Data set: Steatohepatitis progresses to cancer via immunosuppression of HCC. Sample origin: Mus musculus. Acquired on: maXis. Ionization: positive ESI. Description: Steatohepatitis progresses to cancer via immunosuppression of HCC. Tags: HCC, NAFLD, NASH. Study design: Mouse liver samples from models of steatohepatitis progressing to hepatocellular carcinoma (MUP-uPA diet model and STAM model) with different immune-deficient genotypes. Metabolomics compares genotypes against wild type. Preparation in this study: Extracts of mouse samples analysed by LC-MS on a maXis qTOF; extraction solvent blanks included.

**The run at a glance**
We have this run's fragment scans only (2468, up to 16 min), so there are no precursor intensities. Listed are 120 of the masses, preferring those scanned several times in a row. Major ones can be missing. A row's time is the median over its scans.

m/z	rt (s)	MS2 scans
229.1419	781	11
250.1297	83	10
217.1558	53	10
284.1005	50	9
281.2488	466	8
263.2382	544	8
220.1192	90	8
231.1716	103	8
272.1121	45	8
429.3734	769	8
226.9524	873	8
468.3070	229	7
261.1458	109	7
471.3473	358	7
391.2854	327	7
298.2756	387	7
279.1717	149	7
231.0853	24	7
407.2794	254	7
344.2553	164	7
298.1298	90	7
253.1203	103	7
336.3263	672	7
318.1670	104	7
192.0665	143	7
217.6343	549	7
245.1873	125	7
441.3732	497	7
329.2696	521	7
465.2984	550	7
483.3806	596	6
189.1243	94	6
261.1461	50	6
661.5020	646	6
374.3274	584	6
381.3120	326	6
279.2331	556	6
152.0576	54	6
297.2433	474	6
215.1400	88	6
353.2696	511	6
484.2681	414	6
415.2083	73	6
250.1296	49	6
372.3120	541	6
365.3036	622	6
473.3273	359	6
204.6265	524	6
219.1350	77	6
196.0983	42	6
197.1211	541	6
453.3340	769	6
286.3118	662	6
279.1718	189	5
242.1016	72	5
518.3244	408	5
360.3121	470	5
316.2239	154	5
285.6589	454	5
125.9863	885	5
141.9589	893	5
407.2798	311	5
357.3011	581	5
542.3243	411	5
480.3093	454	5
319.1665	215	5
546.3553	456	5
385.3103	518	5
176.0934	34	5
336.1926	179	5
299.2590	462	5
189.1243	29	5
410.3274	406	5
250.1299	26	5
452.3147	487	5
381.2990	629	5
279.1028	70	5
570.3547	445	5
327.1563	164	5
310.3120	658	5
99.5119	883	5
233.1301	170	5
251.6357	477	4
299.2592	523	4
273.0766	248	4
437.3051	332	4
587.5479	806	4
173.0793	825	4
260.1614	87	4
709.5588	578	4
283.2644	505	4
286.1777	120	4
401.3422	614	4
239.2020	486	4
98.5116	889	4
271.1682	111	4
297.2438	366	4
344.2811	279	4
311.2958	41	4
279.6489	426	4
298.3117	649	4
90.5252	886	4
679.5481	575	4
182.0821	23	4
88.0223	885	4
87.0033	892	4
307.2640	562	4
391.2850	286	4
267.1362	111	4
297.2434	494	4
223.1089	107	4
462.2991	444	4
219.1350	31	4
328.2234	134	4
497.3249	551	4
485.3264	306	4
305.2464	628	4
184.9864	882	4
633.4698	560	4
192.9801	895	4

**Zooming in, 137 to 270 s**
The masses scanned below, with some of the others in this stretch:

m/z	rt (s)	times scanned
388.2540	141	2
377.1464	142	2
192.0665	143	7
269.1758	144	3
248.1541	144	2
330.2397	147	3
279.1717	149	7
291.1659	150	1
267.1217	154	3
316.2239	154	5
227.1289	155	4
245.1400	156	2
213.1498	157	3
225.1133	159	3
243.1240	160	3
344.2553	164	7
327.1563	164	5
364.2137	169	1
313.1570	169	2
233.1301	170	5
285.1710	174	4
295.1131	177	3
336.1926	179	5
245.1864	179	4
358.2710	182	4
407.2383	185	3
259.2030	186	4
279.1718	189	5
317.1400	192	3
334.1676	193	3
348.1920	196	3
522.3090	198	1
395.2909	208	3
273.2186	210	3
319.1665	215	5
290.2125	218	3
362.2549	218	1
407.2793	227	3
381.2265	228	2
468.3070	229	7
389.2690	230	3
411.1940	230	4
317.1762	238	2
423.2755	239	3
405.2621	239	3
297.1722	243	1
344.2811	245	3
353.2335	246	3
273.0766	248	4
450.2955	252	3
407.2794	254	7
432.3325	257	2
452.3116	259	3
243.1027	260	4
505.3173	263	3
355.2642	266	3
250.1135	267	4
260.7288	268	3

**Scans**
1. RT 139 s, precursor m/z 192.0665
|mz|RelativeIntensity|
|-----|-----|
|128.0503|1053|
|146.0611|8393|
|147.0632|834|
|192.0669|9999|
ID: Ion formula probably C10H10NO3+. This scan alone may not settle the call.
Possible structures for C10H9NO3 [M+H]+ (probability): (2-oxo-2,3-dihydro-1H-indol-3-yl)acetic acid, O=C(O)CC1C(O)=Nc2ccccc21 14% | 3-oxo-2,4-dihydro-1H-quinoline-2-carboxylic acid, O=C(O)C1Nc2ccccc2CC1=O 4% | something else 82%
Peak formulas, by exact mass: 192.0669 C10H10NO3+ (precursor) | 146.0611 C9H8NO+ loss of CH2O2 | 128.0503 C9H6N+ loss of CH2O2 + H2O

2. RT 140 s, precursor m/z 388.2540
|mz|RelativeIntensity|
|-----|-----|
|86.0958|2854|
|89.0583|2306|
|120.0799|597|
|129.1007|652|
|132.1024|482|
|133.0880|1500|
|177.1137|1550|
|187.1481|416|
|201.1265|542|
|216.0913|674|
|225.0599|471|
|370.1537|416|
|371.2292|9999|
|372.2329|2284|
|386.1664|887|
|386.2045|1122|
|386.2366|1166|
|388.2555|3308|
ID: Ion formula probably C16H38NO9+. This spectrum alone may not be enough to confirm it.
Peak formulas, by exact mass: 388.2555 C16H38NO9+ (precursor) | 371.2292 C16H35O9+ loss of NH3 | 201.1265 C14H17O+ | 187.1481 C14H19+ | 177.1137 C8H17O4+

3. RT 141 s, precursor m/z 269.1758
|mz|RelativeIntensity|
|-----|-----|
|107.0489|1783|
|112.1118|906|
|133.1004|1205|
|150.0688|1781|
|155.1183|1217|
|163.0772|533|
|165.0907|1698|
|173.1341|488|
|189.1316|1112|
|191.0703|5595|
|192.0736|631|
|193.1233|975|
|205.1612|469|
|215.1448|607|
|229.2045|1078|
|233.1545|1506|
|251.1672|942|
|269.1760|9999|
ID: Ion C15H25O4+, likely [M+H]+ of C15H24O4; structure open.

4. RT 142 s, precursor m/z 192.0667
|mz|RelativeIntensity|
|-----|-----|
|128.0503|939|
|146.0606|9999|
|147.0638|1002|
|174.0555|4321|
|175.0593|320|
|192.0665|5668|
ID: [M+H]+ of C10H9NO3, probably (2-oxo-2,3-dihydro-1H-indol-3-yl)acetic acid, O=C(O)CC1C(O)=Nc2ccccc21.
Possible structures for C10H9NO3 [M+H]+ (probability): (2-oxo-2,3-dihydro-1H-indol-3-yl)acetic acid, O=C(O)CC1C(O)=Nc2ccccc21 78% | 4-hydroxy-1,2-dihydroquinoline-2-carboxylic acid, O=C(O)C1C=C(O)c2ccccc2N1 3% | something else 19%
Peak formulas, by exact mass: 192.0665 C10H10NO3+ (precursor) | 174.0555 C10H8NO2+ loss of H2O | 146.0606 C9H8NO+ loss of CH2O2 | 128.0503 C9H6N+ loss of CH2O2 + H2O

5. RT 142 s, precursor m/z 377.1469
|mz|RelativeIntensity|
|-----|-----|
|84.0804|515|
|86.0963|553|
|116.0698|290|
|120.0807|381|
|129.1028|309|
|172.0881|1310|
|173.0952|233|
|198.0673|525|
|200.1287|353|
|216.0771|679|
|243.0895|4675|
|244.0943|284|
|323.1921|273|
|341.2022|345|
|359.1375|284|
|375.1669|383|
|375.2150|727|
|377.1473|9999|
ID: [M+H]+ of C17H20N4O6, probably Riboflavin, Cc1cc2nc3c(=O)[nH]c(=O)nc-3n(CC(O)C(O)C(O)CO)c2cc1C.
Possible structures for C17H20N4O6 [M+H]+ (probability): Riboflavin, Cc1cc2nc3c(=O)[nH]c(=O)nc-3n(CC(O)C(O)C(O)CO)c2cc1C 71% | Cc1cc2nc(-c3nnco3)c(=O)n(CC(O)C(O)C(O)CO)c2cc1C 10% | Cc1cc2nc3[nH]c(=O)n(CC(O)C(O)C(O)CO)c(=O)c3nc2cc1C 6% | Cc1cccc2c1nc1c(=O)n(C)c(=O)nc-1n2CC(O)C(O)C(O)CO 4% | something else 9%
Peak formulas, by exact mass: 377.1473 C17H21N4O6+ (precursor) | 359.1375 C17H19N4O5+ loss of H2O | 216.0771 C11H10N3O2+ | 198.0673 C11H8N3O+ | 173.0952 C12H13O+ | 172.0881 C10H10N3+ | 129.1028 C6H13N2O+ | 120.0807 C8H10N+ | 116.0698 C5H10NO2+ | 86.0963 C5H12N+ | 84.0804 C5H10N+

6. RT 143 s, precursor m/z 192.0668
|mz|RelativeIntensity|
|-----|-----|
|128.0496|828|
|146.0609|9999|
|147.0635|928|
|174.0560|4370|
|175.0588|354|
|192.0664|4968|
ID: [M+H]+ of C10H9NO3, probably (2-oxo-2,3-dihydro-1H-indol-3-yl)acetic acid, O=C(O)CC1C(O)=Nc2ccccc21.
Possible structures for C10H9NO3 [M+H]+ (probability): (2-oxo-2,3-dihydro-1H-indol-3-yl)acetic acid, O=C(O)CC1C(O)=Nc2ccccc21 78% | 4-hydroxy-1,2-dihydroquinoline-2-carboxylic acid, O=C(O)C1C=C(O)c2ccccc2N1 3% | something else 19%
Peak formulas, by exact mass: 192.0664 C10H10NO3+ (precursor) | 174.0560 C10H8NO2+ loss of H2O | 146.0609 C9H8NO+ loss of CH2O2 | 128.0496 C9H6N+ loss of CH2O2 + H2O

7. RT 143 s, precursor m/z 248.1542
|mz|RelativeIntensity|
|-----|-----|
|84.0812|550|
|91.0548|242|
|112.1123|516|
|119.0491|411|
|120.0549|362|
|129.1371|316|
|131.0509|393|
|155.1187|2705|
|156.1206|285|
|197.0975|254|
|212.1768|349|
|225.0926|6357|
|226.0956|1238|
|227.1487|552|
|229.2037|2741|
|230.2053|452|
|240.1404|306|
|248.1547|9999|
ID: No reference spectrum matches. No formula scored well. Fragments with one fitting formula: 112.1123 C7H14N+, 84.0812 C5H10N+.

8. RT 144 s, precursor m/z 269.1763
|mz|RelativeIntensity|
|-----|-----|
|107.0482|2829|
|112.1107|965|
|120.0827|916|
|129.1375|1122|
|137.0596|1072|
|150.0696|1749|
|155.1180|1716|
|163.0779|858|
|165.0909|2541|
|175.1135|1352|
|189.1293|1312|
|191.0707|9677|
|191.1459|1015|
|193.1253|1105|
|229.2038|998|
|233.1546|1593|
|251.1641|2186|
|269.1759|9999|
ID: Ion C15H25O4+, likely [M+H]+ of C15H24O4; structure open.

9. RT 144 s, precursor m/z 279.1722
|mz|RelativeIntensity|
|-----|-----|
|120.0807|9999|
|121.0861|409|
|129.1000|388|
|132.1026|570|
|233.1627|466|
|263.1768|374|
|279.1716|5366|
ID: [M+H]+ of C15H22N2O3; a weak lead is H-Phe-Leu-OH, CC(C)CC(NC(=O)C(N)Cc1ccccc1)C(=O)O or something close to it.
Peak formulas, by exact mass: 279.1716 C15H23N2O3+ (precursor) | 132.1026 C6H14NO2+ | 120.0807 C8H10N+

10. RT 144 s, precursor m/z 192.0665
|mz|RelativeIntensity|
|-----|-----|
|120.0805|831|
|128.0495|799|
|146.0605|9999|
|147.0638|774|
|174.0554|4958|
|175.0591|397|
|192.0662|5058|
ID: [M+H]+ of C10H9NO3, probably (2-oxo-2,3-dihydro-1H-indol-3-yl)acetic acid, O=C(O)CC1C(O)=Nc2ccccc21.
Possible structures for C10H9NO3 [M+H]+ (probability): (2-oxo-2,3-dihydro-1H-indol-3-yl)acetic acid, O=C(O)CC1C(O)=Nc2ccccc21 78% | 4-hydroxy-1,2-dihydroquinoline-2-carboxylic acid, O=C(O)C1C=C(O)c2ccccc2N1 3% | something else 19%
Peak formulas, by exact mass: 192.0662 C10H10NO3+ (precursor) | 174.0554 C10H8NO2+ loss of H2O | 146.0605 C9H8NO+ loss of CH2O2 | 128.0495 C9H6N+ loss of CH2O2 + H2O | 120.0805 C8H10N+ loss of C2O3

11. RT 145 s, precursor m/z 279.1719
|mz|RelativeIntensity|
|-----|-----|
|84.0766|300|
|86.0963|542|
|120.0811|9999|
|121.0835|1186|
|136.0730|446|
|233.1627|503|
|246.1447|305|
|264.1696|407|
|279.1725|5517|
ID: Ion C15H23N2O3+, likely [M+H]+ of C15H22N2O3; structure open. This scan alone may not settle the call.
Peak formulas, by exact mass: 279.1725 C15H23N2O3+ (precursor) | 120.0811 C8H10N+ | 86.0963 C5H12N+

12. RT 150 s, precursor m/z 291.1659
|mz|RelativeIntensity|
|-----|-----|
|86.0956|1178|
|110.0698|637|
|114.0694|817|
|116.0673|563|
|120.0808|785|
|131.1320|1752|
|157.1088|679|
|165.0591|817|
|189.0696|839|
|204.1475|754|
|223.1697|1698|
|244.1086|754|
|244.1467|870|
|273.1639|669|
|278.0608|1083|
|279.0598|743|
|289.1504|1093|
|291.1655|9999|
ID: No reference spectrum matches. No formula scored well. Fragments with one fitting formula: 120.0808 C8H10N+, 86.0956 C5H12N+.

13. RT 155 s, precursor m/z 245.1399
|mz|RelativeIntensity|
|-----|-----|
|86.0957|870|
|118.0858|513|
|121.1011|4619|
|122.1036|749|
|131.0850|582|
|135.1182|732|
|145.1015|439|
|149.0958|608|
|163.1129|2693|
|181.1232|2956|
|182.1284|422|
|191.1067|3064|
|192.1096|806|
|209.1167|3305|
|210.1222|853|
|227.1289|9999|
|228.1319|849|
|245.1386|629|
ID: Ion C12H21O5+, likely [M+H]+ of C12H20O5; structure open.
Peak formulas, by exact mass: 245.1386 C12H21O5+ (precursor) | 227.1289 C12H19O4+ loss of H2O | 209.1167 C12H17O3+ loss of 2 H2O | 191.1067 C12H15O2+ loss of 3 H2O | 181.1232 C11H17O2+ loss of CH2O2 + H2O | 163.1129 C11H15O+ | 149.0958 C10H13O+ | 145.1015 C11H13+ | 135.1182 C10H15+ | 131.0850 C10H11+ | 121.1011 C9H13+

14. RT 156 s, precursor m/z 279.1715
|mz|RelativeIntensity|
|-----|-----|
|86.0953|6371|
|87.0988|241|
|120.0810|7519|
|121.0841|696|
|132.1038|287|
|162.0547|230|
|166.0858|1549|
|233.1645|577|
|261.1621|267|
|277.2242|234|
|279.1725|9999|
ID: Formula C15H22N2O3, ion [M+H]+. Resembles H-Leu-Phe-OH (c1ccccc1CC(NC(=O)C(N)CC(C)C)C(=O)O) but not peak for peak; possibly an isomer. The spectrum does not separate it from H-Phe-Leu-OH (CC(C)CC(NC(=O)C(N)Cc1ccccc1)C(=O)O).
Peak formulas, by exact mass: 279.1725 C15H23N2O3+ (precursor) | 166.0858 C9H12NO2+ | 120.0810 C8H10N+ | 86.0953 C5H12N+

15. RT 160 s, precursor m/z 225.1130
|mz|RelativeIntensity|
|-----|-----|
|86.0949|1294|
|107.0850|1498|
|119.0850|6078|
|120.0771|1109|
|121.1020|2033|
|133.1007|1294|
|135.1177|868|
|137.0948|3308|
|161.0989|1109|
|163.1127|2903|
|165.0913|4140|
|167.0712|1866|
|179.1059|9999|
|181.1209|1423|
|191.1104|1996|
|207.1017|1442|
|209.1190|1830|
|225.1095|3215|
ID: Precursor ion composition C12H17O4+; no structure assigned.
Peak formulas, by exact mass: 207.1017 C12H15O3+ loss of H2O | 179.1059 C11H15O2+ loss of CH2O2 | 167.0712 C9H11O3+ loss of C3H6O | 165.0913 C10H13O2+ loss of C2H4O2 | 163.1127 C11H15O+ loss of CH2O3 | 135.1177 C10H15+ loss of C2H2O4 | 133.1007 C10H13+ loss of C2H4O4 | 121.1020 C9H13+ | 119.0850 C9H11+ | 107.0850 C8H11+

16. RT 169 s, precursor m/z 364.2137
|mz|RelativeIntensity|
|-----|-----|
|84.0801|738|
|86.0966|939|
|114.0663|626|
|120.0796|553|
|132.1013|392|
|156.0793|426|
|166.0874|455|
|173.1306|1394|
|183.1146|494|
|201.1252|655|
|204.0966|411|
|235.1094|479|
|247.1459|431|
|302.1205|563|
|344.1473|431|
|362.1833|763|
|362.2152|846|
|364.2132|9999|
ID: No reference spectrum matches. No formula scored well. Fragments with one fitting formula: 86.0966 C5H12N+, 84.0801 C5H10N+.

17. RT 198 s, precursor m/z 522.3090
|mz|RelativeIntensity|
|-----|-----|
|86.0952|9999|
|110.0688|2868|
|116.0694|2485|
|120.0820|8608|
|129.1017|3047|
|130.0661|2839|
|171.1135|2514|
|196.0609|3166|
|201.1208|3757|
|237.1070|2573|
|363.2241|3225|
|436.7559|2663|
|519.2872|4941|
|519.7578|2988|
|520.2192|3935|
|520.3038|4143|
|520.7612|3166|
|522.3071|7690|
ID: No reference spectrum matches. No formula scored well. Fragments with one fitting formula: 130.0661 C9H8N+, 120.0820 C8H10N+, 116.0694 C5H10NO2+, 86.0952 C5H12N+.

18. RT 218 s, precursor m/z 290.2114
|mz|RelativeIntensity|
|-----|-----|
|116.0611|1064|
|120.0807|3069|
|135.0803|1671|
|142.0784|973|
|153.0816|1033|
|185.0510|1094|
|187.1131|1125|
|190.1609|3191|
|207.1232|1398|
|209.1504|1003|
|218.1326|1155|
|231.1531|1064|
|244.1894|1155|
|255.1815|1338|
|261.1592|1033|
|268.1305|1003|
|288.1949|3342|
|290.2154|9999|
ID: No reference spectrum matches. No formula scored well. Fragments with one fitting formula: 120.0807 C8H10N+.

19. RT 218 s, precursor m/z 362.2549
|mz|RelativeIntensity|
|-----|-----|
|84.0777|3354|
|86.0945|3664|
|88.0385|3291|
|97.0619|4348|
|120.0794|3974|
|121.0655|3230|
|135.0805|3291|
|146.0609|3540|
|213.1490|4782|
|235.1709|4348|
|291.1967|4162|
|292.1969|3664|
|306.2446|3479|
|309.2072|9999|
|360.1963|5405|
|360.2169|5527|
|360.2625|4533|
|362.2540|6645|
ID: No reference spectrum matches. No formula scored well. Fragments with one fitting formula: 88.0385 C3H6NO2+.

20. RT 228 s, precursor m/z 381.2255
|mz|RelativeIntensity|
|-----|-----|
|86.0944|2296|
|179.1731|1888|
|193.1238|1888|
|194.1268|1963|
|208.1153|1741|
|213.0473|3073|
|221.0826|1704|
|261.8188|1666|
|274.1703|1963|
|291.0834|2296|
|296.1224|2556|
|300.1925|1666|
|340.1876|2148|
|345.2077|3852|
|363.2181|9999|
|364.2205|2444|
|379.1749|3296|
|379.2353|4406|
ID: Ion formula probably C21H33O6+. This scan alone may not settle the call. Some main peaks are unassigned, so the spectrum may be mixed.

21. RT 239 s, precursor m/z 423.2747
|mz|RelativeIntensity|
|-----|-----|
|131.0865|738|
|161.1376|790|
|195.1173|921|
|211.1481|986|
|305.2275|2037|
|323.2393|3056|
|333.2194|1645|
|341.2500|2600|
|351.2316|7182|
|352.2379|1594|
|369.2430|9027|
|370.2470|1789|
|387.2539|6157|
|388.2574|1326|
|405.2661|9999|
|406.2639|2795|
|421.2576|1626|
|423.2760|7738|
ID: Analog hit: a known compound | CCC(CO)OC(=O)CCC(C)C1CCC2C3C(=O)CC4CC(O)CCC4(C)C3CC(=O)C12C | [M+H]+ | delta -54.0470 | -C4H6. So [M+H]+ of C24H38O6. The link is tentative.
Peak formulas, by exact mass: 423.2760 C24H39O6+ (precursor) | 405.2661 C24H37O5+ loss of H2O | 387.2539 C24H35O4+ loss of 2 H2O | 369.2430 C24H33O3+ loss of 3 H2O | 351.2316 C24H31O2+ | 341.2500 C23H33O2+ | 323.2393 C23H31O+ | 305.2275 C23H29+ | 211.1481 C16H19+ | 195.1173 C15H15+ | 131.0865 C10H11+

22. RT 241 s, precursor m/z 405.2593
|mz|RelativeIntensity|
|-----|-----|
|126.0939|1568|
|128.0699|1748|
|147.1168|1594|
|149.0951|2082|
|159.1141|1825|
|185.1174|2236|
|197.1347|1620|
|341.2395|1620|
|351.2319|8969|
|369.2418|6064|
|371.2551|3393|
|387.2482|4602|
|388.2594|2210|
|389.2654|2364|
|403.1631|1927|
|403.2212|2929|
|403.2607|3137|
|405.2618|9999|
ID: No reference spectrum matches. No formula scored well. Losses from the precursor: H2O to 387.2482. Fragments with one fitting formula: 147.1168 C11H15+.

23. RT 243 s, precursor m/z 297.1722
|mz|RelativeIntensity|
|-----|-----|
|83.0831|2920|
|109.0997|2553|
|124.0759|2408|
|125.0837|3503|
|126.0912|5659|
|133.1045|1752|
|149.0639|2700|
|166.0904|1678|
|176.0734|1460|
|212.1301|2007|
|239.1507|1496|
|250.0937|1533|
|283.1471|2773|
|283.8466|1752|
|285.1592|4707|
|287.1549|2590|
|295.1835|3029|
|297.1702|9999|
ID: Ion formula probably C16H25O5+. This scan alone may not settle the call. Some main peaks are unassigned, so the spectrum may be mixed.

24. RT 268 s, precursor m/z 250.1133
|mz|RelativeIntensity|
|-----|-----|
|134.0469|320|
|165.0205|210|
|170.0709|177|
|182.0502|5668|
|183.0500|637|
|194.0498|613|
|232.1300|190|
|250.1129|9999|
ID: Ion C11H16N5S+, likely [M+H]+ of C11H15N5S; structure open.
Possible structures for C11H15N5S [M+H]+ (probability): N-(3-methylbut-2-enyl)-2-methylsulfanyl-7H-purin-6-amine, CSc1nc(NCC=C(C)C)c2[nH]cnc2n1 34% | something else 66%
Peak formulas, by exact mass: 250.1129 C11H16N5S+ (precursor) | 194.0498 C7H8N5S+ loss of C4H8 | 182.0502 C6H8N5S+ loss of C5H8 | 134.0469 C5H4N5+

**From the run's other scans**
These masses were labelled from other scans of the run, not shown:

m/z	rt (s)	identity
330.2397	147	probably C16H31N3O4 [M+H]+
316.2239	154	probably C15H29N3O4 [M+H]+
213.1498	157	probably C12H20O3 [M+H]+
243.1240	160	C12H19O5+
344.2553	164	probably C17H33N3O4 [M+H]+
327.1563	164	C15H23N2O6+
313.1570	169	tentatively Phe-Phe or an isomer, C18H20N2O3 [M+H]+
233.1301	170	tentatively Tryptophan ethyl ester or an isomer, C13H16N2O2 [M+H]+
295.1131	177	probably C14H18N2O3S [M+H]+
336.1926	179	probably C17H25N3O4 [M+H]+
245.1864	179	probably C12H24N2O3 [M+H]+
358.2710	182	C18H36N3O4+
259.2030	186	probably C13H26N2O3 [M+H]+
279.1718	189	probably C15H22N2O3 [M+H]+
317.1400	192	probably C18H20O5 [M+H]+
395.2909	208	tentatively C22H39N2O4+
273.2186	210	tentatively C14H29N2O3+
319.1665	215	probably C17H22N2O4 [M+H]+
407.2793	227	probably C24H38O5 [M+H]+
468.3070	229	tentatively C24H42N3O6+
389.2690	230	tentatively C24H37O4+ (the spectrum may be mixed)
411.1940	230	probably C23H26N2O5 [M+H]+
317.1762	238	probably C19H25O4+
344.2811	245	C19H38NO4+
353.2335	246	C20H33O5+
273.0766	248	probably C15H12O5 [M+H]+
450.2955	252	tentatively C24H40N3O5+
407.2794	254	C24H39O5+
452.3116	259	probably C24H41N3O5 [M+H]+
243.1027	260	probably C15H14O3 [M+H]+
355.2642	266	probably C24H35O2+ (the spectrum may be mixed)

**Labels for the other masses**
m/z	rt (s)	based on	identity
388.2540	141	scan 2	tentatively C16H38NO9+
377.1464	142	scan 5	likely Riboflavin, C17H20N4O6 [M+H]+
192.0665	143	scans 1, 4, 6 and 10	likely (2-oxo-2,3-dihydro-1H-indol-3-yl)acetic acid, C10H9NO3 [M+H]+
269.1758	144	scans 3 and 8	probably C15H24O4 [M+H]+
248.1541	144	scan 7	no label
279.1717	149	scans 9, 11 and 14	tentatively H-Phe-Leu-OH or an isomer, C15H22N2O3 [M+H]+
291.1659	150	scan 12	no label
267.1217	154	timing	probably [M+Na]+ of the molecule that gives 245.1400 (C12H20O5)
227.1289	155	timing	probably [M+H-H2O]+ of the molecule that gives 245.1400 (C12H20O5)
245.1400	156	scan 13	probably C12H20O5 [M+H]+
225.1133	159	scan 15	C12H17O4+
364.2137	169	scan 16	no label
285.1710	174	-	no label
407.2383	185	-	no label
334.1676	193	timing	probably [M+NH4]+ of the molecule that gives 317.1400 (C18H20O5)
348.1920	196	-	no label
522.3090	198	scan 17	no label
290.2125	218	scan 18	no label
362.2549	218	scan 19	no label
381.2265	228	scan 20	tentatively C21H33O6+ (the spectrum may be mixed)
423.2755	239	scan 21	probably C24H38O6 [M+H]+
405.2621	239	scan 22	no label
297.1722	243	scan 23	tentatively C16H25O5+ (the spectrum may be mixed)
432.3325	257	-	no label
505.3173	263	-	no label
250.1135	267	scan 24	probably C11H15N5S [M+H]+
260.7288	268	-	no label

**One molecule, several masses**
- At 156 s, 3 masses probably come from one molecule, C12H20O5: 245.1400 [M+H]+, 267.1217 [M+Na]+ and 227.1289 [M+H-H2O]+.
- At 192 s, 2 masses probably come from one molecule, C18H20O5: 317.1400 [M+H]+ and 334.1676 [M+NH4]+.